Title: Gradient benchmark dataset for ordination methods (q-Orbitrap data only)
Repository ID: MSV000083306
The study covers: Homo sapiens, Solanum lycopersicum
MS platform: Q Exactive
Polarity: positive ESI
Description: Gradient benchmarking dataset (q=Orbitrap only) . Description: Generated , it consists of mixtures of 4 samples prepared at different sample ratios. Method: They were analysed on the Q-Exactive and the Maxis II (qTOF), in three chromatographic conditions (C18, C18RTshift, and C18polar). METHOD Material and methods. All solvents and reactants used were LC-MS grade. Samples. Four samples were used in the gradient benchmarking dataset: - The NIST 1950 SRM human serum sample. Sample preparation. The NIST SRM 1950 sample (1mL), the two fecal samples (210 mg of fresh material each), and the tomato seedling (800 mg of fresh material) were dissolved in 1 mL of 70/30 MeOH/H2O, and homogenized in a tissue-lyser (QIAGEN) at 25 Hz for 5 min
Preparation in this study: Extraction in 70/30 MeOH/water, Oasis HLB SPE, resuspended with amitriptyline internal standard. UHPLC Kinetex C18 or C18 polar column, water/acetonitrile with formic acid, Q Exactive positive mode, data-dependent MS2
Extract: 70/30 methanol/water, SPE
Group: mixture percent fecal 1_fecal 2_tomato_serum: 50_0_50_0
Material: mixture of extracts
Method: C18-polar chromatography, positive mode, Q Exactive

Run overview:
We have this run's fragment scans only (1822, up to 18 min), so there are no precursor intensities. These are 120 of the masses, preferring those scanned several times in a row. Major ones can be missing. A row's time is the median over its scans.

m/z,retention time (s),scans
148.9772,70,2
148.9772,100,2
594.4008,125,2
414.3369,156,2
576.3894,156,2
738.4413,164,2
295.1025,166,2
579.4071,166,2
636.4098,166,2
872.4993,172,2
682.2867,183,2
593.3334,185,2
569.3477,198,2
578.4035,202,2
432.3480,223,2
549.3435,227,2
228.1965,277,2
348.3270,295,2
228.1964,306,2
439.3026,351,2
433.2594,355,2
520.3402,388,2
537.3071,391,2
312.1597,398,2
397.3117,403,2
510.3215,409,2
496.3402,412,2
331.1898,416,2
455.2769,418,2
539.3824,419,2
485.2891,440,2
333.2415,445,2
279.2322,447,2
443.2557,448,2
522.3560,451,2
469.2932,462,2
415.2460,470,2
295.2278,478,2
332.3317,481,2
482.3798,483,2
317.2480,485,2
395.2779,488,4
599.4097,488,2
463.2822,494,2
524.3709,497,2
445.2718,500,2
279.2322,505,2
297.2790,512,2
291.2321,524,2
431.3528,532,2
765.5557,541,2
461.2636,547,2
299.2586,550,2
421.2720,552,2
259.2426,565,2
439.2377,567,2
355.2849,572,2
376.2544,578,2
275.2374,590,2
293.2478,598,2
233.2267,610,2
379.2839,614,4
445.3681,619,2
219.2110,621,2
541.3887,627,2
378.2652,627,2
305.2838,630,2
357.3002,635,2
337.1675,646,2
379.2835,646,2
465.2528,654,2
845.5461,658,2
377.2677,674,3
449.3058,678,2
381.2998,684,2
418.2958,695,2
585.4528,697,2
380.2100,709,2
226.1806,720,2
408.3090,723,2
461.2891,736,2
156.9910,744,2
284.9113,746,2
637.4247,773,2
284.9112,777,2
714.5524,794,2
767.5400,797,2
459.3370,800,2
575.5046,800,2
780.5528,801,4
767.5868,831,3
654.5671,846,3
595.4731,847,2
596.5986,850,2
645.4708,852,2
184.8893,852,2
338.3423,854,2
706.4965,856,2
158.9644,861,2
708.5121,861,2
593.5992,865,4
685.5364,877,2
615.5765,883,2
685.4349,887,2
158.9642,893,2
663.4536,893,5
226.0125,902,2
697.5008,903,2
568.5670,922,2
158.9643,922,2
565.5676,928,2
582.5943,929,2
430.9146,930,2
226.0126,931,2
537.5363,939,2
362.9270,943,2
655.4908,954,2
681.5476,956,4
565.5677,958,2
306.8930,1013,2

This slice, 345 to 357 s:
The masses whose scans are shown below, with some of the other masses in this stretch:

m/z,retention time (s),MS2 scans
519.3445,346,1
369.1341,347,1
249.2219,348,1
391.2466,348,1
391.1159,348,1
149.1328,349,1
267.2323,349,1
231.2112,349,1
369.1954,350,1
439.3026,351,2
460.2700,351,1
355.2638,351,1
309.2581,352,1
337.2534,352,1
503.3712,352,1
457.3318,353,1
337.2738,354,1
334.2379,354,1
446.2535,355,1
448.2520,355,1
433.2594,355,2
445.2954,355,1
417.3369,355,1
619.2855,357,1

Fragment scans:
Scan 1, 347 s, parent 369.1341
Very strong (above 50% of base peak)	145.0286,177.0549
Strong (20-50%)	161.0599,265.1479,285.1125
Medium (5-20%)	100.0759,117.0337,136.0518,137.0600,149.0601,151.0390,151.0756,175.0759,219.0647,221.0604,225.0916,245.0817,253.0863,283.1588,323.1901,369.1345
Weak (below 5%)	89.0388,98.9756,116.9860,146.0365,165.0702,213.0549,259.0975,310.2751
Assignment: curcumin, C21H20O6, [M+H]+, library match (level 2). SMILES COc1cc(C=CC(=O)CC(=O)C=Cc2ccc(O)c(OC)c2)ccc1O Ambiguous: COc1cc(C=CC(=O)C=C(O)C=Cc2ccc(O)c(OC)c2)ccc1O fits too.
Peak formulas, by exact mass: 117.0337 C8H5O+; 137.0600 C8H9O2+; 145.0286 C9H5O2+; 149.0601 C9H9O2+; 151.0390 C8H7O3+; 151.0756 C9H11O2+; 161.0599 C10H9O2+; 165.0702 C13H9+; 175.0759 C11H11O2+; 177.0549 C10H9O3+; 213.0549 C13H9O3+; 219.0647 C12H11O4+; 221.0604 C15H9O2+; 225.0916 C15H13O2+; 245.0817 C14H13O4+; 253.0863 C16H13O3+; 259.0975 C15H15O4+; 285.1125 C17H17O4+ (loss of C4H4O2); 369.1345 precursor

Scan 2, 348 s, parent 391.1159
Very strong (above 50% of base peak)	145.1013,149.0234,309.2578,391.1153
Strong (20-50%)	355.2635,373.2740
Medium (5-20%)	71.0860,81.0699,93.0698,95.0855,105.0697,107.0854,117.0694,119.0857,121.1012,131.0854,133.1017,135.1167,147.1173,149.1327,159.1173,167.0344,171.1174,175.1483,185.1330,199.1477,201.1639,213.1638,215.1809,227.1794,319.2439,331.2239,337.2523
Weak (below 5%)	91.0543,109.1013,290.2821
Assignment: Appears at about the same time as scan 1, and together they fit one molecule, C21H20O6, as [M+H]+ there and [M+Na]+ here. The ion is then C21H20NaO6+.

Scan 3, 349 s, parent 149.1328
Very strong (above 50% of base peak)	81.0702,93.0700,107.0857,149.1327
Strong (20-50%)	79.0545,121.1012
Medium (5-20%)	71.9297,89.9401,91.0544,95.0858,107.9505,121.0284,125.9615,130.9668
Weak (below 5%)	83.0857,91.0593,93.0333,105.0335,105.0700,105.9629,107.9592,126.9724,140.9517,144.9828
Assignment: Ion formula C11H17+; adduct and structure open. (p = 1.00).
Peak formulas, by exact mass: 79.0545 C6H7+ (loss of C5H10); 81.0702 C6H9+ (loss of C5H8); 83.0857 C6H11+ (loss of C5H6); 91.0544 C7H7+ (loss of C4H10); 93.0700 C7H9+ (loss of C4H8); 95.0858 C7H11+ (loss of C4H6); 105.0700 C8H9+ (loss of C3H8); 107.0857 C8H11+ (loss of C3H6); 149.1327 precursor

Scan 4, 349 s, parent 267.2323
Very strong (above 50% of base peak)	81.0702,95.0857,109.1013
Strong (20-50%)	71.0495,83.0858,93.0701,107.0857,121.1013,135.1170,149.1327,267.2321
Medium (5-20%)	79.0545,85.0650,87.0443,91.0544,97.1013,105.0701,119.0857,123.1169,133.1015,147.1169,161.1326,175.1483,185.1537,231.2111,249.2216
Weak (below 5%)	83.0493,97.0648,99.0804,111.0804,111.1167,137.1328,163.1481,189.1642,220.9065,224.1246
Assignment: Ion formula C17H31O2+; adduct and structure open. (p = 0.99).
Peak formulas, by exact mass: 71.0495 C4H7O+; 79.0545 C6H7+; 81.0702 C6H9+; 83.0858 C6H11+; 85.0650 C5H9O+; 87.0443 C4H7O2+; 91.0544 C7H7+; 93.0701 C7H9+; 95.0857 C7H11+; 97.0648 C6H9O+; 97.1013 C7H13+; 105.0701 C8H9+; 107.0857 C8H11+; 109.1013 C8H13+; 119.0857 C9H11+; 123.1169 C9H15+; 133.1015 C10H13+; 135.1170 C10H15+; 137.1328 C10H17+; 149.1327 C11H17+; 185.1537 C11H21O2+ (loss of C6H10); 231.2111 C17H27+ (loss of 2 H2O); 249.2216 C17H29O+ (loss of H2O); 267.2321 precursor

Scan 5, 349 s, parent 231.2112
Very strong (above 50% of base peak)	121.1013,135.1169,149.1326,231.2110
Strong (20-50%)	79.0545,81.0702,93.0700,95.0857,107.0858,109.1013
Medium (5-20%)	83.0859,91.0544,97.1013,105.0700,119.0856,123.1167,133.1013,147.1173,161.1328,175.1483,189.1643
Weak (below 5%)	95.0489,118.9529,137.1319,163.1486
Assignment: Ion formula C17H27+; adduct and structure open. (p = 1.00).
Peak formulas, by exact mass: 79.0545 C6H7+; 81.0702 C6H9+; 83.0859 C6H11+; 91.0544 C7H7+; 93.0700 C7H9+; 95.0857 C7H11+; 97.1013 C7H13+; 105.0700 C8H9+; 107.0858 C8H11+; 109.1013 C8H13+; 119.0856 C9H11+; 123.1167 C9H15+; 133.1013 C10H13+ (loss of C7H14); 135.1169 C10H15+ (loss of C7H12); 147.1173 C11H15+ (loss of C6H12); 149.1326 C11H17+ (loss of C6H10); 161.1328 C12H17+ (loss of C5H10); 163.1486 C12H19+ (loss of C5H8); 175.1483 C13H19+ (loss of C4H8); 189.1643 C14H21+ (loss of C3H6); 231.2110 precursor

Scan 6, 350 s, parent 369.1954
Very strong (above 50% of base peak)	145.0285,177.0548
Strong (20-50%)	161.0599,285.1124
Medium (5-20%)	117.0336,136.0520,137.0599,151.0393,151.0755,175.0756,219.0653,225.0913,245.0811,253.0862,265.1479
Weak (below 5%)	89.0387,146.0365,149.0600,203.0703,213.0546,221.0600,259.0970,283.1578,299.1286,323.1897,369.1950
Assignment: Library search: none. Formula candidates: C19H30ClN2O3+, score 0.10. Low-mass fragments fit 151.0755 C9H11O2+, 137.0599 C8H9O2+.

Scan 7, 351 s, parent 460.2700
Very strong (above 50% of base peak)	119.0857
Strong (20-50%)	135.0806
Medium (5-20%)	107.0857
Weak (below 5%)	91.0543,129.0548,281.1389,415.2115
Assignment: Formula only (level 4): ion C26H38NO6+; adduct uncertain.
Peak formulas, by exact mass: 107.0857 C8H11+; 119.0857 C9H11+; 135.0806 C9H11O+

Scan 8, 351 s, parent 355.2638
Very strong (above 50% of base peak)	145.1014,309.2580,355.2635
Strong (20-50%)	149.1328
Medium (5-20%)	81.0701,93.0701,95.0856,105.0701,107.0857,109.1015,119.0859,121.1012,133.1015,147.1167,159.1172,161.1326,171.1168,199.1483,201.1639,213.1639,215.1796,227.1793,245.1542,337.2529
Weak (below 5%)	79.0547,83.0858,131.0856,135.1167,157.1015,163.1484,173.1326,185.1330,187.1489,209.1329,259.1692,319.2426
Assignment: Ion formula C24H35O2+; adduct and structure open. (p = 1.00).
Peak formulas, by exact mass: 81.0701 C6H9+; 93.0701 C7H9+; 95.0856 C7H11+; 105.0701 C8H9+; 107.0857 C8H11+; 109.1015 C8H13+; 119.0859 C9H11+; 131.0856 C10H11+; 133.1015 C10H13+; 135.1167 C10H15+; 145.1014 C11H13+; 147.1167 C11H15+; 149.1328 C11H17+; 159.1172 C12H15+; 161.1326 C12H17+; 163.1484 C12H19+; 171.1168 C13H15+; 185.1330 C14H17+; 199.1483 C15H19+; 201.1639 C15H21+; 213.1639 C16H21+; 215.1796 C16H23+; 227.1793 C17H23+; 245.1542 C16H21O2+; 259.1692 C17H23O2+ (loss of C7H12); 309.2580 C23H33+ (loss of CH2O2); 337.2529 C24H33O+ (loss of H2O); 355.2635 precursor

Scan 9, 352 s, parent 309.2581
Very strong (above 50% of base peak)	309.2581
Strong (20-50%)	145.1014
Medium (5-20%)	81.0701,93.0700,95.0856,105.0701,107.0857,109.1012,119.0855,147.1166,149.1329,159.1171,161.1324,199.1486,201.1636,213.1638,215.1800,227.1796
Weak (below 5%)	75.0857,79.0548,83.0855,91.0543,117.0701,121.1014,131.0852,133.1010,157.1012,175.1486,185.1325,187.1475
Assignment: Ion formula C23H33+; adduct and structure open. This ion alone may not settle the call. (p = 0.97).
Peak formulas, by exact mass: 79.0548 C6H7+; 81.0701 C6H9+; 83.0855 C6H11+; 91.0543 C7H7+; 93.0700 C7H9+; 95.0856 C7H11+; 105.0701 C8H9+; 107.0857 C8H11+; 109.1012 C8H13+; 117.0701 C9H9+; 119.0855 C9H11+; 131.0852 C10H11+; 133.1010 C10H13+; 145.1014 C11H13+; 147.1166 C11H15+; 149.1329 C11H17+; 157.1012 C12H13+; 159.1171 C12H15+; 161.1324 C12H17+; 175.1486 C13H19+; 185.1325 C14H17+; 187.1475 C14H19+; 199.1486 C15H19+; 201.1636 C15H21+; 213.1638 C16H21+ (loss of C7H12); 215.1800 C16H23+ (loss of C7H10); 227.1796 C17H23+ (loss of C6H10); 309.2581 precursor

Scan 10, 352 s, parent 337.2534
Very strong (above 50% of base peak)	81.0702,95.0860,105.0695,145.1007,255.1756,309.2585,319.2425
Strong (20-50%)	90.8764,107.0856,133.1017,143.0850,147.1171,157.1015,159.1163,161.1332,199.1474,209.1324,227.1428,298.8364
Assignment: Ion formula C24H33O+; adduct and structure open. (p = 0.96).
Peak formulas, by exact mass: 81.0702 C6H9+; 95.0860 C7H11+; 105.0695 C8H9+; 107.0856 C8H11+; 133.1017 C10H13+; 143.0850 C11H11+; 145.1007 C11H13+; 147.1171 C11H15+; 157.1015 C12H13+; 159.1163 C12H15+; 161.1332 C12H17+; 199.1474 C15H19+; 209.1324 C16H17+; 227.1428 C16H19O+; 255.1756 C18H23O+ (loss of C6H10); 309.2585 C23H33+ (loss of CO); 319.2425 C24H31+ (loss of H2O)

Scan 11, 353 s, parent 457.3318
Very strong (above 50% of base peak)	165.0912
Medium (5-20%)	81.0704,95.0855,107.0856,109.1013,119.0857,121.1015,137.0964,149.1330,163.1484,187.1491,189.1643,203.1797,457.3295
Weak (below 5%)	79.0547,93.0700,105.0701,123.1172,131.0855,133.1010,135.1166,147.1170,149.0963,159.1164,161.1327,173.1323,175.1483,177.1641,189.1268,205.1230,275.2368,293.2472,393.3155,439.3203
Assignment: Best ion formula, uncertain: C29H45O4+. (p = 0.53).
Peak formulas, by exact mass: 81.0704 C6H9+; 93.0700 C7H9+; 95.0855 C7H11+; 107.0856 C8H11+; 109.1013 C8H13+; 119.0857 C9H11+; 133.1010 C10H13+; 137.0964 C9H13O+; 147.1170 C11H15+; 149.1330 C11H17+; 161.1327 C12H17+; 163.1484 C12H19+; 165.0912 C10H13O2+; 175.1483 C13H19+; 187.1491 C14H19+; 189.1643 C14H21+; 203.1797 C15H23+; 205.1230 C13H17O2+; 457.3295 precursor

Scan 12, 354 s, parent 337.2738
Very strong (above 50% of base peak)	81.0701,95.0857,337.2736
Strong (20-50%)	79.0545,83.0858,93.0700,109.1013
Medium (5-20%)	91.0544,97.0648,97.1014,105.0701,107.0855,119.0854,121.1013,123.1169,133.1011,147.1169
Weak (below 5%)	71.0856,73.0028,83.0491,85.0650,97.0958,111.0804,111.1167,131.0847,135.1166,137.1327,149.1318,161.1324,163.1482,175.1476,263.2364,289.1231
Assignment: Ion formula C21H37O3+; adduct and structure open. (p = 1.00).
Peak formulas, by exact mass: 79.0545 C6H7+; 81.0701 C6H9+; 83.0491 C5H7O+; 83.0858 C6H11+; 91.0544 C7H7+; 93.0700 C7H9+; 95.0857 C7H11+; 97.0648 C6H9O+; 97.1014 C7H13+; 105.0701 C8H9+; 107.0855 C8H11+; 109.1013 C8H13+; 111.0804 C7H11O+; 111.1167 C8H15+; 119.0854 C9H11+; 123.1169 C9H15+; 133.1011 C10H13+; 135.1166 C10H15+; 137.1327 C10H17+; 147.1169 C11H15+; 149.1318 C11H17+; 161.1324 C12H17+; 163.1482 C12H19+; 175.1476 C13H19+; 263.2364 C18H31O+ (loss of C3H6O2); 337.2736 precursor

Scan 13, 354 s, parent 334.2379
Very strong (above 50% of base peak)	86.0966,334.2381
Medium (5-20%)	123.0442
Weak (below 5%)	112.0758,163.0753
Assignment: Likely formula C20H31NO3 ([M+H]+, ion C20H32NO3+). (p = 0.94).
Structure candidates for C20H31NO3 [M+H]+, most likely first: 22% O=C(CCCCCCCCc1ccc(O)c(O)c1)N1CCCCC1 (in silico); 78% none of these
Peak formulas, by exact mass: 86.0966 C5H12N+; 123.0442 C7H7O2+; 334.2381 precursor

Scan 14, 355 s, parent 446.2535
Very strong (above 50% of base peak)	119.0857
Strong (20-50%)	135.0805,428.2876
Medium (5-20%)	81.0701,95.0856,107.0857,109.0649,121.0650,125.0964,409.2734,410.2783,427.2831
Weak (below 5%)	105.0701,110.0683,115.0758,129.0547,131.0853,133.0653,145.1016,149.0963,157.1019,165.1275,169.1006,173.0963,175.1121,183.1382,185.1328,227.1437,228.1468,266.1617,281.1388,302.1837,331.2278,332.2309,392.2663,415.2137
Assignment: Likely formula C25H32O6 ([M+NH4]+, ion C25H36NO6+). A better scan would help confirm this. (p = 0.76).
Structure candidates for C25H32O6 [M+NH4]+, most likely first: 11% Cc1ccc(C2OC(C(O)CO)C3OC(c4ccc(C)c(C)c4)OC(C)C3O2)cc1C; 7% Cc1ccc(C2OC3COC(c4ccc(C(C)C)cc4)OC3C(C(O)CO)O2)cc1C; 4% Cc1ccc(C2OCC3OC(c4ccc(C(C)C)cc4)OC(C(O)CO)C3O2)cc1C; 78% none of these
Peak formulas, by exact mass: 81.0701 C6H9+; 95.0856 C7H11+; 105.0701 C8H9+; 107.0857 C8H11+; 109.0649 C7H9O+; 119.0857 C9H11+; 121.0650 C8H9O+; 125.0964 C8H13O+; 135.0805 C9H11O+; 145.1016 C11H13+; 165.1275 C11H17O+; 173.0963 C12H13O+

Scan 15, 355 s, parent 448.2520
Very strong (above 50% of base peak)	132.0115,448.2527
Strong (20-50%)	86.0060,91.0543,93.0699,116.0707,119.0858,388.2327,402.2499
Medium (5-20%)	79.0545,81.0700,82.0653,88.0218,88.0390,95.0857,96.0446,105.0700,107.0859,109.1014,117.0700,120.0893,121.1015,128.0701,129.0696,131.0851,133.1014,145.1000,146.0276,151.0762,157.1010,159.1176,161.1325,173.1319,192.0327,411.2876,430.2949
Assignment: Ion C25H38NO4S+; neutral C25H37NO4S, RDBE 8; structure open.
Peak formulas, by exact mass: 79.0545 C6H7+; 81.0700 C6H9+; 82.0653 C5H8N+; 86.0060 C3H4NS+; 88.0218 C3H6NS+; 88.0390 C3H6NO2+; 91.0543 C7H7+; 93.0699 C7H9+; 95.0857 C7H11+; 96.0446 C5H6NO+; 105.0700 C8H9+; 107.0859 C8H11+; 109.1014 C8H13+; 116.0707 C5H10NO2+; 117.0700 C9H9+; 119.0858 C9H11+; 128.0701 C6H10NO2+; 129.0696 C10H9+; 131.0851 C10H11+; 132.0115 C4H6NO2S+; 133.1014 C10H13+; 146.0276 C5H8NO2S+; 151.0762 C9H11O2+; 157.1010 C12H13+; 159.1176 C12H15+; 161.1325 C12H17+; 173.1319 C13H17+; 192.0327 C6H10NO4S+; 448.2527 precursor

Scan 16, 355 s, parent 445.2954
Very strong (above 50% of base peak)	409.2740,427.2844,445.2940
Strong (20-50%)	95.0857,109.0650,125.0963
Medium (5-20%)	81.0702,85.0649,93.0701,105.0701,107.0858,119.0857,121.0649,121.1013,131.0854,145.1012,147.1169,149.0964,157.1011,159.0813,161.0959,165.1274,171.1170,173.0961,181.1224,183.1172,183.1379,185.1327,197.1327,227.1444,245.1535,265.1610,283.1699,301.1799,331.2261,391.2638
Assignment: Likely formula C27H40O5 ([M+H]+, ion C27H41O5+). (p = 0.89).
Structure candidates for C27H40O5 [M+H]+, most likely first: 19% CC1CCC2(OC1)OC1CC3C4CCC5=CC(O)C(O)CC5(C)C4CC(=O)C3(C)C1C2C; 5% CC1CCC2(OC1)OC1CC3C4CCC5CC(O)(O)CCC5(C)C4=CC(=O)C3(C)C1C2C; 76% none of these
Peak formulas, by exact mass: 81.0702 C6H9+; 85.0649 C5H9O+; 93.0701 C7H9+; 95.0857 C7H11+; 105.0701 C8H9+; 107.0858 C8H11+; 109.0650 C7H9O+; 119.0857 C9H11+; 121.0649 C8H9O+; 125.0963 C8H13O+; 131.0854 C10H11+; 145.1012 C11H13+; 147.1169 C11H15+; 149.0964 C10H13O+; 157.1011 C12H13+; 159.0813 C11H11O+; 161.0959 C11H13O+; 165.1274 C11H17O+; 171.1170 C13H15+; 173.0961 C12H13O+; 181.1224 C11H17O2+; 183.1172 C14H15+; 183.1379 C11H19O2+; 185.1327 C14H17+; 197.1327 C15H17+; 245.1535 C16H21O2+; 283.1699 C19H23O2+; 301.1799 C19H25O3+; 331.2261 C21H31O3+; 391.2638 C27H35O2+ (loss of 3 H2O); 409.2740 C27H37O3+ (loss of 2 H2O); 427.2844 C27H39O4+ (loss of H2O); 445.2940 precursor

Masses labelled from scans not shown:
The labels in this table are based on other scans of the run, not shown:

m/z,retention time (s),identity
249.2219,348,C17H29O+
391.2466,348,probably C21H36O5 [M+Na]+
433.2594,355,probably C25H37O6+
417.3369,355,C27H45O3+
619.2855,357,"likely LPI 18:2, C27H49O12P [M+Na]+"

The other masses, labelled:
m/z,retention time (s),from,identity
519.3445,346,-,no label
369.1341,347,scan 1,"putatively curcumin or an isomer, C21H20O6 [M+H]+"
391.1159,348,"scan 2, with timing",probably [M+Na]+ of the molecule that gives 369.1341 (putatively curcumin or an isomer)
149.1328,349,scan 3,C11H17+
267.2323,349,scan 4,C17H31O2+
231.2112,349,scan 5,C17H27+
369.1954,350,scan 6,no label
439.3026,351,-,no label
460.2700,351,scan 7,C26H38NO6+
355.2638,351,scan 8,C24H35O2+
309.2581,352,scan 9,probably C23H33+
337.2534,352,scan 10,C24H33O+
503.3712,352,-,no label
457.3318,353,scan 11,tentatively C29H45O4+
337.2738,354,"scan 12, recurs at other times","C21H37O3+ (perhaps background, or a peak's tail)"
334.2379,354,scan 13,probably C20H31NO3 [M+H]+
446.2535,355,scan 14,probably C25H32O6 [M+NH4]+
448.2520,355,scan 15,C25H38NO4S+
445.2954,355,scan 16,probably C27H40O5 [M+H]+

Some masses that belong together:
- At 347 s, 2 masses probably come from one molecule, putatively curcumin or an isomer (C21H20O6): 369.1341 [M+H]+ and 391.1159 [M+Na]+.